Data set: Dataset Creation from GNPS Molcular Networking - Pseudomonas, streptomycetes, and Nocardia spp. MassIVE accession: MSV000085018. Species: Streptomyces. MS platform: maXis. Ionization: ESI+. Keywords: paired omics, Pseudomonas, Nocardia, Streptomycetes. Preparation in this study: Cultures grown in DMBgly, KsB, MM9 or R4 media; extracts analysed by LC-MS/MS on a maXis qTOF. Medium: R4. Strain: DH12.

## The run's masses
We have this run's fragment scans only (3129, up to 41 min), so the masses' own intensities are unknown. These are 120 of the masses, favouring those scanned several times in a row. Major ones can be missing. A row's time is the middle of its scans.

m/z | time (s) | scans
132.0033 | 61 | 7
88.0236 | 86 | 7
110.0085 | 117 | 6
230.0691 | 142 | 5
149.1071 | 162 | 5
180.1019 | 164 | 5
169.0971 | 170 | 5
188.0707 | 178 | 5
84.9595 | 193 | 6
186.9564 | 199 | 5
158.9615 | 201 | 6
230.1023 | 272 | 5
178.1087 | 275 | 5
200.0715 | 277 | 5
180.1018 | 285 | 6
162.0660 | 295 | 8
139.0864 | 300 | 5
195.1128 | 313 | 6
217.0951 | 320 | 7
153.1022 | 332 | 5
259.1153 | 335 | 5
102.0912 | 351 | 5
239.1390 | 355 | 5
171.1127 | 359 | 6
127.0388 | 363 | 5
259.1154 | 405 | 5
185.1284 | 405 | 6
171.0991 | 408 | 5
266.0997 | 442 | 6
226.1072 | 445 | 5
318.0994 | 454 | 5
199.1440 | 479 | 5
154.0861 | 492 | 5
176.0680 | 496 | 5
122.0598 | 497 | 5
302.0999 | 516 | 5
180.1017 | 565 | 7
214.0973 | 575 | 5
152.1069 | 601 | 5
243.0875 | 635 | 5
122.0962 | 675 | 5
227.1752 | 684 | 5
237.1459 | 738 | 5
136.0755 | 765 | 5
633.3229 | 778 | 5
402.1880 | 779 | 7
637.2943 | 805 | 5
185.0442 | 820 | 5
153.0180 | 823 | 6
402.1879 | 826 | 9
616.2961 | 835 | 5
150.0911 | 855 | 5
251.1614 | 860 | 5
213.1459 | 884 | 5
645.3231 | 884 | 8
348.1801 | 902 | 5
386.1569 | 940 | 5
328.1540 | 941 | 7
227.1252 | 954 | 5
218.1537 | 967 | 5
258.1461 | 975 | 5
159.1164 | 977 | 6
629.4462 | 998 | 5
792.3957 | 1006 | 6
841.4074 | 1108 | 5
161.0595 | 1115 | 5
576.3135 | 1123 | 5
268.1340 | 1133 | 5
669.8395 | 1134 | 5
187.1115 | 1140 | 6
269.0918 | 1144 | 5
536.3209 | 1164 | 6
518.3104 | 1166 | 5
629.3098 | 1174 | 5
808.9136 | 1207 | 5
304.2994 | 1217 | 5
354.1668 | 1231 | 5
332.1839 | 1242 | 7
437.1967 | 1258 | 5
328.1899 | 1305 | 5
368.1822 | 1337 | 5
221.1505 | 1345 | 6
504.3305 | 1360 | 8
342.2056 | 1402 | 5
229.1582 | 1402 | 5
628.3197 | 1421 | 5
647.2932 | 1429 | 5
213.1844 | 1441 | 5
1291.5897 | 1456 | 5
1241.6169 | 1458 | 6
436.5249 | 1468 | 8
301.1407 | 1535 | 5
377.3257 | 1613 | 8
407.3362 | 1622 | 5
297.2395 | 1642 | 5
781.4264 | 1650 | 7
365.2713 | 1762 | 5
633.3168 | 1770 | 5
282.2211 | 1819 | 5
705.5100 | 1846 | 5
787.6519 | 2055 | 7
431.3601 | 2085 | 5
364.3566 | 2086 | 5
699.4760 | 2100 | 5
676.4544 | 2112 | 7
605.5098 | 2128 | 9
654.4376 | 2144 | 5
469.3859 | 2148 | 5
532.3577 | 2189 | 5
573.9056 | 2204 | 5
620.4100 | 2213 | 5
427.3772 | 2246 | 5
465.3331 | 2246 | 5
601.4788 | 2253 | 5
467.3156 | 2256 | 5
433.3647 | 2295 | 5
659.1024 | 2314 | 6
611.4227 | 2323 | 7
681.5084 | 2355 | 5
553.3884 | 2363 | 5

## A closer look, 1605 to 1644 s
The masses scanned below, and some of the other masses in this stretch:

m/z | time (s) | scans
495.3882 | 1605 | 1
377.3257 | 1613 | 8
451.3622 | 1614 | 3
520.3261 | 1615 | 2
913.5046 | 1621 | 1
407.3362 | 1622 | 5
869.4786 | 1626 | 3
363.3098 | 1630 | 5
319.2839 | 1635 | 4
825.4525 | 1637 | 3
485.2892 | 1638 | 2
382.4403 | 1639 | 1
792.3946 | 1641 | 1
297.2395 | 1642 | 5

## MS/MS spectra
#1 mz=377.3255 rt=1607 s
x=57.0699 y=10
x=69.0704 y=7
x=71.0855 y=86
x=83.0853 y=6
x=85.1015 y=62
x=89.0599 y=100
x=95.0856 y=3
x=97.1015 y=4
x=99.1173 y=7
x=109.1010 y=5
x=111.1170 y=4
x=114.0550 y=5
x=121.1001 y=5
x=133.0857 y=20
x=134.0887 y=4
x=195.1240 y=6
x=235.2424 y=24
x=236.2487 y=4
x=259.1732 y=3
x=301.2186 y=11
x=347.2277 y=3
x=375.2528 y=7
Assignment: Likely formula C21H44O5 ([M+H]+, ion C21H45O5+).
Chance of each structure for C21H44O5 [M+H]+: 13% 2-[2-[2-(2-tridecoxyethoxy)ethoxy]ethoxy]ethanol, CCCCCCCCCCCCCOCCOCCOCCOCCO; 87% none of these
Fragment ions: 57.0699 = C4H9+; 69.0704 = C5H9+; 71.0855 = C5H11+; 83.0853 = C6H11+; 85.1015 = C6H13+; 97.1015 = C7H13+; 99.1173 = C7H15+; 109.1010 = C8H13+; 111.1170 = C8H15+; 195.1240 = C8H19O5+ (C13H26 lost)

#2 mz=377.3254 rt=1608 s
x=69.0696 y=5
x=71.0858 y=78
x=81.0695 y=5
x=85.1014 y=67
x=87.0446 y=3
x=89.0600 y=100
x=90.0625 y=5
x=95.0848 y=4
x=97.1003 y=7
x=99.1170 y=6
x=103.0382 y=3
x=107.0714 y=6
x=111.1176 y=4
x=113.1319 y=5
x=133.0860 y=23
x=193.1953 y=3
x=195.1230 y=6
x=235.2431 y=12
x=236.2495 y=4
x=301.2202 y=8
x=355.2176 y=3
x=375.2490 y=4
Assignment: Likely formula C21H44O5 ([M+H]+, ion C21H45O5+).
Chance of each structure for C21H44O5 [M+H]+: 13% 2-[2-[2-(2-tridecoxyethoxy)ethoxy]ethoxy]ethanol, CCCCCCCCCCCCCOCCOCCOCCOCCO; 87% none of these
Fragment ions: 69.0696 = C5H9+; 71.0858 = C5H11+; 81.0695 = C6H9+; 85.1014 = C6H13+; 95.0848 = C7H11+; 99.1170 = C7H15+; 107.0714 = C4H11O3+; 111.1176 = C8H15+; 113.1319 = C8H17+; 195.1230 = C8H19O5+ (C13H26 lost)

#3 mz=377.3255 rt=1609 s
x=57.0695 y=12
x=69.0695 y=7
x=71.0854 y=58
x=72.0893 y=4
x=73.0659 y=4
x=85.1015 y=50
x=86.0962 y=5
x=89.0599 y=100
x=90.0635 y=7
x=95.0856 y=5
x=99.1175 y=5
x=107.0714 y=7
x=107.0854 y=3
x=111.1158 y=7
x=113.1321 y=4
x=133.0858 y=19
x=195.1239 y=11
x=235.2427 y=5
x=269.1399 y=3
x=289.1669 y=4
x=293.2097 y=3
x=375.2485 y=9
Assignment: Likely formula C21H44O5 ([M+H]+, ion C21H45O5+).
Chance of each structure for C21H44O5 [M+H]+: 57% 2-[2-[2-(2-tridecoxyethoxy)ethoxy]ethoxy]ethanol, CCCCCCCCCCCCCOCCOCCOCCOCCO; 43% none of these
Fragment ions: 57.0695 = C4H9+; 69.0695 = C5H9+; 71.0854 = C5H11+; 85.1015 = C6H13+; 95.0856 = C7H11+; 99.1175 = C7H15+; 107.0714 = C4H11O3+; 195.1239 = C8H19O5+ (C13H26 lost)

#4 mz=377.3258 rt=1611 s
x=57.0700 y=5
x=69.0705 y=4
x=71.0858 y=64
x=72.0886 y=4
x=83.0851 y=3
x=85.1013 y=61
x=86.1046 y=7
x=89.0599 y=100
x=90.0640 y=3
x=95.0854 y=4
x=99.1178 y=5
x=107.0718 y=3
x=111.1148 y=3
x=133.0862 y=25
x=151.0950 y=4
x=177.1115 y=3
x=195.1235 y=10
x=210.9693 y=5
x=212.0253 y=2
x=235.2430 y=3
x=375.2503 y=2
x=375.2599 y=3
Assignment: Likely formula C21H44O5 ([M+H]+, ion C21H45O5+).
Chance of each structure for C21H44O5 [M+H]+: 57% 2-[2-[2-(2-tridecoxyethoxy)ethoxy]ethoxy]ethanol, CCCCCCCCCCCCCOCCOCCOCCOCCO; 43% none of these
Fragment ions: 57.0700 = C4H9+; 69.0705 = C5H9+; 71.0858 = C5H11+; 85.1013 = C6H13+; 99.1178 = C7H15+; 195.1235 = C8H19O5+ (C13H26 lost)

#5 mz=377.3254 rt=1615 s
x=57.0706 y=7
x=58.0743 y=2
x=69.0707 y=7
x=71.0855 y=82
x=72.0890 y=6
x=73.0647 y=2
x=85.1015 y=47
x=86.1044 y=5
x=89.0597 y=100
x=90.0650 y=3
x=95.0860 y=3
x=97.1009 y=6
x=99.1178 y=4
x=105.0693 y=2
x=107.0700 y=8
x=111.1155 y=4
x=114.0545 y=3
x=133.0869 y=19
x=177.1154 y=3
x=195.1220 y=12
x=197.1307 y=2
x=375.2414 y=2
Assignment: Likely formula C21H44O5 ([M+H]+, ion C21H45O5+).
Chance of each structure for C21H44O5 [M+H]+: 57% 2-[2-[2-(2-tridecoxyethoxy)ethoxy]ethoxy]ethanol, CCCCCCCCCCCCCOCCOCCOCCOCCO; 43% none of these
Fragment ions: 57.0706 = C4H9+; 69.0707 = C5H9+; 71.0855 = C5H11+; 85.1015 = C6H13+; 97.1009 = C7H13+; 107.0700 = C4H11O3+

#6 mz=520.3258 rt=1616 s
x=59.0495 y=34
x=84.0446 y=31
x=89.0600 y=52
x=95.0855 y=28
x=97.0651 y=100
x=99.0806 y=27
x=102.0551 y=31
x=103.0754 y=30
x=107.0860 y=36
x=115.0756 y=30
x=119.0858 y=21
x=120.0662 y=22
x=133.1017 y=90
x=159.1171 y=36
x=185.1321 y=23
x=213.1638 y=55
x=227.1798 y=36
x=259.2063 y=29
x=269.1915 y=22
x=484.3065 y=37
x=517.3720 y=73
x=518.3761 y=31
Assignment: Likely formula C29H45NO7 ([M+H]+, ion C29H46NO7+).
Chance of each structure for C29H45NO7 [M+H]+: 8% COC(=O)CCC(C)C1CCC2C3C(=NO)CC4CC(OC(C)=O)CCC4(C)C3CC(OC(C)=O)C12C; 8% CC(O)C(NC(=O)CCC(C)C1CCC2C3C(C=O)CC4CC(=O)CCC4(C)C3CC(O)C12C)C(=O)O (in silico); 84% none of these
Fragment ions: 59.0495 = C3H7O+; 84.0446 = C4H6NO+; 95.0855 = C7H11+; 97.0651 = C6H9O+; 99.0806 = C6H11O+; 102.0551 = C4H8NO2+; 103.0754 = C5H11O2+; 107.0860 = C8H11+; 115.0756 = C6H11O2+; 119.0858 = C9H11+; 120.0662 = C4H10NO3+; 133.1017 = C10H13+; 159.1171 = C12H15+; 185.1321 = C14H17+; 213.1638 = C16H21+; 227.1798 = C17H23+; 259.2063 = C18H27O+; 269.1915 = C19H25O+; 484.3065 = C29H42NO5+ (2 H2O lost)

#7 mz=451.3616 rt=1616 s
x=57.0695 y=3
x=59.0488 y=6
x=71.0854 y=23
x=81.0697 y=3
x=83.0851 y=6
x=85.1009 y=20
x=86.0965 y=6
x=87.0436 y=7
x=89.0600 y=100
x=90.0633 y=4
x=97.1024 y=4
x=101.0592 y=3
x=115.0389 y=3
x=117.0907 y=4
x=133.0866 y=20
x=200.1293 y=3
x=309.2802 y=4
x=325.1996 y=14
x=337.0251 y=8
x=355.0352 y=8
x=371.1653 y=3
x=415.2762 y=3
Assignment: Likely formula C24H50O7 ([M+H]+, ion C24H51O7+). Class: Organooxygen compounds.
Chance of each structure for C24H50O7 [M+H]+: 15% Hexaethylene glycol monododecyl ether, CCCCCCCCCCCCOCCOCCOCCOCCOCCOCCO; 85% none of these
Fragment ions: 59.0488 = C3H7O+; 71.0854 = C5H11+; 83.0851 = C6H11+; 85.1009 = C6H13+; 87.0436 = C4H7O2+

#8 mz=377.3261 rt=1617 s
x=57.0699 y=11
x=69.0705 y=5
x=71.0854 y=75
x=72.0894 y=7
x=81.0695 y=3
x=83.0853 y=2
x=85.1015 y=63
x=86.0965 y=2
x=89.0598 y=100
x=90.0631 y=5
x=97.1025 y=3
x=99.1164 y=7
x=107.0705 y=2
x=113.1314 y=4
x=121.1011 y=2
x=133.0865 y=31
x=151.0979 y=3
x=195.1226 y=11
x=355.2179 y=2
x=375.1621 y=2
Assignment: Likely formula C21H44O5 ([M+H]+, ion C21H45O5+).
Chance of each structure for C21H44O5 [M+H]+: 13% 2-[2-[2-(2-tridecoxyethoxy)ethoxy]ethoxy]ethanol, CCCCCCCCCCCCCOCCOCCOCCOCCO; 87% none of these
Fragment ions: 57.0699 = C4H9+; 69.0705 = C5H9+; 71.0854 = C5H11+; 85.1015 = C6H13+; 99.1164 = C7H15+; 195.1226 = C8H19O5+ (C13H26 lost)

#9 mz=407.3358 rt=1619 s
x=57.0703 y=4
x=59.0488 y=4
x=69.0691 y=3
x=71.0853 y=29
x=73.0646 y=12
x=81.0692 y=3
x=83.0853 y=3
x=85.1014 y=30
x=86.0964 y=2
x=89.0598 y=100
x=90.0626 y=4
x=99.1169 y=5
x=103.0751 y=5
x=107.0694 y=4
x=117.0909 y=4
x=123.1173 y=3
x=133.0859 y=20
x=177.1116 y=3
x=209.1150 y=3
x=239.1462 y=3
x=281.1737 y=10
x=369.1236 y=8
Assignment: Level 3: C22H46O6 | [M+H]+ | Laureth-5 or isomer | CCCCCCCCCCCCOCCOCCOCCOCCOCCO Branching and double-bond position are not determined by this spectrum.
Fragment ions: 57.0703 = C4H9+; 69.0691 = C5H9+; 71.0853 = C5H11+; 73.0646 = C4H9O+; 83.0853 = C6H11+; 85.1014 = C6H13+; 99.1169 = C7H15+; 117.0909 = C6H13O2+

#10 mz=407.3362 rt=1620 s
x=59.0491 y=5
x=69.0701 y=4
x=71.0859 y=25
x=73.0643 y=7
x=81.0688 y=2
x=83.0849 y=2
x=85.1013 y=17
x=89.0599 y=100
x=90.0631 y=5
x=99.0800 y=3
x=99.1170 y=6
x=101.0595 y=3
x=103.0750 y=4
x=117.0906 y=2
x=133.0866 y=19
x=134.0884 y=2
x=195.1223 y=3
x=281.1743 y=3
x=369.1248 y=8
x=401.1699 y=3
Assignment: Tentative: Laureth-5 (C22H46O6, [M+H]+), C(CO)OCCOCCOCCOCCOCCCCCCCCCCCC, or a close isomer. The spectrum does not place double bonds or branches.
Fragment ions: 69.0701 = C5H9+; 71.0859 = C5H11+; 73.0643 = C4H9O+; 83.0849 = C6H11+; 85.1013 = C6H13+; 99.1170 = C7H15+; 117.0906 = C6H13O2+; 195.1223 = C8H19O5+

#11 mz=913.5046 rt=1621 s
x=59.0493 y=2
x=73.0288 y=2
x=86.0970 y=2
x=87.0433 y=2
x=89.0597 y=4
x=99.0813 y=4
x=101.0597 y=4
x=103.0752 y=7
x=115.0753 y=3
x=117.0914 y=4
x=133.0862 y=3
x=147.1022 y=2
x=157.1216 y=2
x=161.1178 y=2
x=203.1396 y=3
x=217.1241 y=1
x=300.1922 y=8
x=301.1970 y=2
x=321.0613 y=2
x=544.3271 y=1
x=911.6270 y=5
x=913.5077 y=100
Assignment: By mass alone: 161.1178 C8H17O3+, 147.1022 C7H15O3+, 133.0862 C6H13O3+, 117.0914 C6H13O2+, 115.0753 C6H11O2+, 101.0597 C5H9O2+, 99.0813 C6H11O+, 89.0597 C4H9O2+, 86.0970 C5H12N+, 73.0288 C3H5O2+, 59.0493 C3H7O+. Possible markers: 133.0862 (polyethylene glycol unit), 89.0597 (polyethylene glycol unit), 86.0970 (leucine or isoleucine immonium). No formula scored well. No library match.

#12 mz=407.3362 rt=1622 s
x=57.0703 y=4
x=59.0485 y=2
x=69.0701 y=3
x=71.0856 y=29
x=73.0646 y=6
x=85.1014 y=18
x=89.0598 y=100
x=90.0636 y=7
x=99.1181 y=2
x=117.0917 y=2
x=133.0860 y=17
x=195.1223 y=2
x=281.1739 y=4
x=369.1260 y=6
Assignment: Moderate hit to Laureth-5, CCCCCCCCCCCCOCCOCCOCCOCCOCCO; C22H46O6 as [M+H]+. The formula is firmer than the structure. Branching and double-bond position are not determined by this spectrum.
Fragment ions: 57.0703 = C4H9+; 69.0701 = C5H9+; 71.0856 = C5H11+; 73.0646 = C4H9O+; 85.1014 = C6H13+; 117.0917 = C6H13O2+; 195.1223 = C8H19O5+

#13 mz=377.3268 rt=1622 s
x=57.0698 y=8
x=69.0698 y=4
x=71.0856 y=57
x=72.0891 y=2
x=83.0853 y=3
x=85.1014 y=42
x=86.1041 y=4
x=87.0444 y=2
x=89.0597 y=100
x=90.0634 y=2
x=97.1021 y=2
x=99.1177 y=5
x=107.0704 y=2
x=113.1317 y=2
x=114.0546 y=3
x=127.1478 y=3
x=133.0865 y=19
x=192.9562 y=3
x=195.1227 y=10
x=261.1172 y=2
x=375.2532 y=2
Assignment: Likely formula C21H44O5 ([M+H]+, ion C21H45O5+). Class: Organooxygen compounds.
Chance of each structure for C21H44O5 [M+H]+: 57% 2-[2-[2-(2-tridecoxyethoxy)ethoxy]ethoxy]ethanol, CCCCCCCCCCCCCOCCOCCOCCOCCO; 43% none of these
Fragment ions: 57.0698 = C4H9+; 71.0856 = C5H11+; 85.1014 = C6H13+; 99.1177 = C7H15+; 195.1227 = C8H19O5+ (C13H26 lost)

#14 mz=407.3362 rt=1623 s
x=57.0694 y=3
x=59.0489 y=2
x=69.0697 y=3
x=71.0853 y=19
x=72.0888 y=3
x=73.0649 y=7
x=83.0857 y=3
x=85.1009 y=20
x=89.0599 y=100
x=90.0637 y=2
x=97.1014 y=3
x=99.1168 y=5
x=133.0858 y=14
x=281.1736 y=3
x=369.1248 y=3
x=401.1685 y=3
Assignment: Level 3: C22H46O6 | [M+H]+ | Laureth-5 or isomer | CCCCCCCCCCCCOCCOCCOCCOCCOCCO Chain, branch and double-bond positions are not determined.
Fragment ions: 57.0694 = C4H9+; 69.0697 = C5H9+; 71.0853 = C5H11+; 73.0649 = C4H9O+; 83.0857 = C6H11+; 85.1009 = C6H13+; 97.1014 = C7H13+; 99.1168 = C7H15+

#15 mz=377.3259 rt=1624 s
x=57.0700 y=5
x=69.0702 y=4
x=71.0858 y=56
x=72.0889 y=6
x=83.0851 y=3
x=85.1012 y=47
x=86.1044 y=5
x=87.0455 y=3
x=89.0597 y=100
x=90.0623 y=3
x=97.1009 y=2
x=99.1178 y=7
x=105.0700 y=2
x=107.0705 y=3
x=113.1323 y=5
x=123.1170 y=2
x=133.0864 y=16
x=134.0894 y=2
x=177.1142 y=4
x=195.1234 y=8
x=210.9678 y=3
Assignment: Likely formula C21H44O5 ([M+H]+, ion C21H45O5+). Class: Organooxygen compounds.
Chance of each structure for C21H44O5 [M+H]+: 57% 2-[2-[2-(2-tridecoxyethoxy)ethoxy]ethoxy]ethanol, CCCCCCCCCCCCCOCCOCCOCCOCCO; 43% none of these
Fragment ions: 57.0700 = C4H9+; 69.0702 = C5H9+; 71.0858 = C5H11+; 85.1012 = C6H13+; 99.1178 = C7H15+; 113.1323 = C8H17+; 195.1234 = C8H19O5+ (C13H26 lost)

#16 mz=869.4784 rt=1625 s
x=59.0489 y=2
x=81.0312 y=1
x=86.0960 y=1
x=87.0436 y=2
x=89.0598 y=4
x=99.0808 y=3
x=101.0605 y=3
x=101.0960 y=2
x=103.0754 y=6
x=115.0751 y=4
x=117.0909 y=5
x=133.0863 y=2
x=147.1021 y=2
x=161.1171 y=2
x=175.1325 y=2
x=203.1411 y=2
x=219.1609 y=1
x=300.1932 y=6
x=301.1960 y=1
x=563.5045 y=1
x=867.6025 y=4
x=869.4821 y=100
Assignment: By mass alone: 147.1021 C7H15O3+, 133.0863 C6H13O3+, 117.0909 C6H13O2+, 103.0754 C5H11O2+, 101.0960 C6H13O+, 101.0605 C5H9O2+, 99.0808 C6H11O+, 89.0598 C4H9O2+, 87.0436 C4H7O2+, 86.0960 C5H12N+, 59.0489 C3H7O+. Possible markers: 133.0863 (polyethylene glycol unit), 89.0598 (polyethylene glycol unit), 86.0960 (leucine or isoleucine immonium). No formula scored well. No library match.

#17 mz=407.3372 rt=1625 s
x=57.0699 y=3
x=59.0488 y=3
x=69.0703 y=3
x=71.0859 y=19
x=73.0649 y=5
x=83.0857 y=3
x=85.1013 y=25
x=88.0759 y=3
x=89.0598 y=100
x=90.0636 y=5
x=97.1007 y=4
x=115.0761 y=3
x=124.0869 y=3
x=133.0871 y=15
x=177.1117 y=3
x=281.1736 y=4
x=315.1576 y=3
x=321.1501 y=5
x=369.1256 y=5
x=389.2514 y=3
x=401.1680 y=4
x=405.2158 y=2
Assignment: Formula C22H46O6, ion [M+H]+. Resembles Laureth-5 (CCCCCCCCCCCCOCCOCCOCCOCCOCCO) but not peak for peak; possibly an isomer. Chain, branch and double-bond positions are not determined.
Fragment ions: 57.0699 = C4H9+; 69.0703 = C5H9+; 71.0859 = C5H11+; 73.0649 = C4H9O+; 83.0857 = C6H11+; 85.1013 = C6H13+; 97.1007 = C7H13+

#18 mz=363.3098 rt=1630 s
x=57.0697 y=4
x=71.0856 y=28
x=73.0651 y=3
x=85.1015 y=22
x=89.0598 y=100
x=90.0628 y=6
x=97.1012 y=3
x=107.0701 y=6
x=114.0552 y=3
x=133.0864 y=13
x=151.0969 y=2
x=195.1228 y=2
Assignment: Likely 3,6,9,12-Tetraoxatetracosan-1-ol, CCCCCCCCCCCCOCCOCCOCCOCCO or a close isomer (C20H42O5, [M+H]+).
Fragment ions: 57.0697 = C4H9+; 71.0856 = C5H11+; 85.1015 = C6H13+; 107.0701 = C4H11O3+

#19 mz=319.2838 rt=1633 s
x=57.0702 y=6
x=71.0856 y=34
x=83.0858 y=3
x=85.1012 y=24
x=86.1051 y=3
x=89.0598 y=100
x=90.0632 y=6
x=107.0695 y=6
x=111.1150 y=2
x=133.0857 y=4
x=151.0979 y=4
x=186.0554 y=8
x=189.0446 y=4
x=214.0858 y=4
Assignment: Likely Triethylene Glycol Monododecyl Ether, CCCCCCCCCCCCOCCOCCOCCO or a close isomer (C18H38O4, [M+H]+). Class: Organooxygen compounds.
Fragment ions: 57.0702 = C4H9+; 71.0856 = C5H11+; 85.1012 = C6H13+; 107.0695 = C4H11O3+

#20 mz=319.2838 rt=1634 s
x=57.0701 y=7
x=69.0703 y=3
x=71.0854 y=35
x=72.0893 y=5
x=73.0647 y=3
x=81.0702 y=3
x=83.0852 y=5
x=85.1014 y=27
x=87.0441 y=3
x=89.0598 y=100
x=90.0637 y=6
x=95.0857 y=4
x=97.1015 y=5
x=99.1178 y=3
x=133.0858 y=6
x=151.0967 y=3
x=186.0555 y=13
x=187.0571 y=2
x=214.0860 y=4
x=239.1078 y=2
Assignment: Likely formula C18H38O4 ([M+H]+, ion C18H39O4+). Class: Organooxygen compounds.
Fragment ions: 57.0701 = C4H9+; 71.0854 = C5H11+; 83.0852 = C6H11+; 85.1014 = C6H13+; 97.1015 = C7H13+

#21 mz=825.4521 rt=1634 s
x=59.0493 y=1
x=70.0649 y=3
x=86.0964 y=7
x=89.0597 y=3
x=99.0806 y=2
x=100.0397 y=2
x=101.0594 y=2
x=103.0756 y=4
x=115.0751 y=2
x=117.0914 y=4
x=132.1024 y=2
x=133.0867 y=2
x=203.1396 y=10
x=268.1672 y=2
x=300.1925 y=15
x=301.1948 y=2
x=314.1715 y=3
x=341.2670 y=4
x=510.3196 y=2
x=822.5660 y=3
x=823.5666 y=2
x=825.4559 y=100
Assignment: By mass alone: 133.0867 C6H13O3+, 132.1024 C6H14NO2+, 117.0914 C6H13O2+, 103.0756 C5H11O2+, 100.0397 C4H6NO2+, 99.0806 C6H11O+, 89.0597 C4H9O2+, 86.0964 C5H12N+, 70.0649 C4H8N+, 59.0493 C3H7O+. Possible markers: 89.0597 (polyethylene glycol unit), 86.0964 (leucine or isoleucine immonium), 70.0649 (proline immonium). No formula scored well. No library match.

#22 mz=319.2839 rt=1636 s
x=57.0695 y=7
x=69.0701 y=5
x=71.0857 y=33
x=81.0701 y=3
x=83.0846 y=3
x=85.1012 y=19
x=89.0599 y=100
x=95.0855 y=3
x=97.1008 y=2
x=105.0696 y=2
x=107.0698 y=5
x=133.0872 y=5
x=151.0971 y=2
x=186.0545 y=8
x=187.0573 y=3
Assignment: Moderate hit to Triethylene Glycol Monododecyl Ether, CCCCCCCCCCCCOCCOCCOCCO; C18H38O4 as [M+H]+. The formula is firmer than the structure. Chain isomers are possible.
Fragment ions: 57.0695 = C4H9+; 71.0857 = C5H11+; 85.1012 = C6H13+; 97.1008 = C7H13+; 107.0698 = C4H11O3+; 151.0971 = C6H15O4+ (C12H24 lost)

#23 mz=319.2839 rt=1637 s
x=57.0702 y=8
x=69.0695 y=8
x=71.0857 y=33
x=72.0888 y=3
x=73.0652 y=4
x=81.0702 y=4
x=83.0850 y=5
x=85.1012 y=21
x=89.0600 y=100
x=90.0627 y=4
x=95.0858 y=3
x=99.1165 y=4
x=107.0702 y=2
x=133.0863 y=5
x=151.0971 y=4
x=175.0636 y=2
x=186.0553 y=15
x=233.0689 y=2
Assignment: Level 3: C18H38O4 | [M+H]+ | Triethylene Glycol Monododecyl Ether or isomer | CCCCCCCCCCCCOCCOCCOCCO Chain, branch and double-bond positions are not determined.
Fragment ions: 57.0702 = C4H9+; 71.0857 = C5H11+; 73.0652 = C4H9O+; 85.1012 = C6H13+; 99.1165 = C7H15+; 107.0702 = C4H11O3+; 151.0971 = C6H15O4+ (C12H24 lost)

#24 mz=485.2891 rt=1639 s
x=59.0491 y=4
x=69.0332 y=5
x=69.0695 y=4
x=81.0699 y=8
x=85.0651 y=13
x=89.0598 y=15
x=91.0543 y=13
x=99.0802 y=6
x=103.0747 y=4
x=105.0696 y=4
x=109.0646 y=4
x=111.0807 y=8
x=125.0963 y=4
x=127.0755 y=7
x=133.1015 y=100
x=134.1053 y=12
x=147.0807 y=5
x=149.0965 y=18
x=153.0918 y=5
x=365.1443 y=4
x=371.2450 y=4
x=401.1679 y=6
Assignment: Likely CCCc1ccc(C2OC(C(O)CO)C3OC(c4ccc(CCC)cc4)OC(CCC)C3O2)cc1 (C29H40O6, [M+H]+).
Chance of each structure for C29H40O6 [M+H]+: 71% CCCc1ccc(C2OC(C(O)CO)C3OC(c4ccc(CCC)cc4)OC(CCC)C3O2)cc1; 29% none of these
Fragment ions: 59.0491 = C3H7O+; 69.0332 = C4H5O+; 81.0699 = C6H9+; 85.0651 = C5H9O+; 91.0543 = C7H7+ benzyl/tropylium; 99.0802 = C6H11O+; 103.0747 = C5H11O2+; 105.0696 = C8H9+; 111.0807 = C7H11O+; 127.0755 = C7H11O2+; 133.1015 = C10H13+; 147.0807 = C10H11O+; 149.0965 = C10H13O+; 153.0918 = C9H13O2+; 371.2450 = C20H35O6+ (C9H6 lost)

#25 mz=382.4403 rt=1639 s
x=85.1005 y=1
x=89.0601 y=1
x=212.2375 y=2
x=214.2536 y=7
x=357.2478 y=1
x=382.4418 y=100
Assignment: Ion formula C26H56N+; adduct and structure open.
Fragment ions: 85.1005 = C6H13+; 212.2375 = C14H30N+ (C12H26 lost); 214.2536 = C14H32N+ (C12H24 lost); 382.4418 = C26H56N+ precursor

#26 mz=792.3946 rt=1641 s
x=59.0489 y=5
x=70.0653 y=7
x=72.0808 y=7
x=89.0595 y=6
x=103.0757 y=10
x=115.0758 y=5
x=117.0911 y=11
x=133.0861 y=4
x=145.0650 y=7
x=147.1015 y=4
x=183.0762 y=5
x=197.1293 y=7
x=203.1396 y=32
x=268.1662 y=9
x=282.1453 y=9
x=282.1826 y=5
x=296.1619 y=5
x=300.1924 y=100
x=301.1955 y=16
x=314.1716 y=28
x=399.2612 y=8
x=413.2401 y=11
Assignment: By mass alone: 117.0911 C6H13O2+, 103.0757 C5H11O2+, 89.0595 C4H9O2+, 72.0808 C4H10N+, 70.0653 C4H8N+. No formula scored well. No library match.

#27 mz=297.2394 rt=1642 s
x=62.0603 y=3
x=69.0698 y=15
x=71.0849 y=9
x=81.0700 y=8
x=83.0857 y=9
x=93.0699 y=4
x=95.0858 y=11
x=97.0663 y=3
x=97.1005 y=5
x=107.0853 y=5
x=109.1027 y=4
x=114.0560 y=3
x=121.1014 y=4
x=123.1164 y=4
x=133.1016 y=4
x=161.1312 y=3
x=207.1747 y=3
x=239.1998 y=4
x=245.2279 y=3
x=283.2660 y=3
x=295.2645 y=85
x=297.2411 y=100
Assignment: By mass alone: 95.0858 C7H11+, 83.0857 C6H11+, 81.0700 C6H9+, 69.0698 C5H9+. No formula scored well. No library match.

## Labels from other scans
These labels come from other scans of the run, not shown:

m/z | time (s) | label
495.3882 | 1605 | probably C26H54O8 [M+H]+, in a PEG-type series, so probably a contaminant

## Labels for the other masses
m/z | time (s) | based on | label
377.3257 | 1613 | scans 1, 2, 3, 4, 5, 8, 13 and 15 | probably C21H44O5 [M+H]+
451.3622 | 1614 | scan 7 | probably C24H50O7 [M+H]+, in a PEG-type series, so probably a contaminant
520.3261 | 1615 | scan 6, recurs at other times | probably C29H45NO7 [M+H]+ (perhaps background, or a peak's tail)
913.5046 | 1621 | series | likely an ethoxylated polymer, one of a series with steps of C2H4O
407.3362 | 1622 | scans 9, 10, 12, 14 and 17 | tentatively Laureth-5 or an isomer, C22H46O6 [M+H]+, usually a lab contaminant
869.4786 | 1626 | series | likely an ethoxylated polymer, one of a series with steps of C2H4O
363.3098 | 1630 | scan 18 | likely 3,6,9,12-Tetraoxatetracosan-1-ol or an isomer, C20H42O5 [M+H]+, usually a lab contaminant
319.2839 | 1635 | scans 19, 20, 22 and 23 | likely Triethylene Glycol Monododecyl Ether or an isomer, C18H38O4 [M+H]+, usually a lab contaminant
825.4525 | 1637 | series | likely an ethoxylated polymer, one of a series with steps of C2H4O
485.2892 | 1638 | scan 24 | likely CCCc1ccc(C2OC(C(O)CO)C3OC(c4ccc(CCC)cc4)OC(CCC)C3O2)cc1, C29H40O6 [M+H]+
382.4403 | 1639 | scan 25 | C26H56N+
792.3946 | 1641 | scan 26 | unassigned
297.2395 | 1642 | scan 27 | unassigned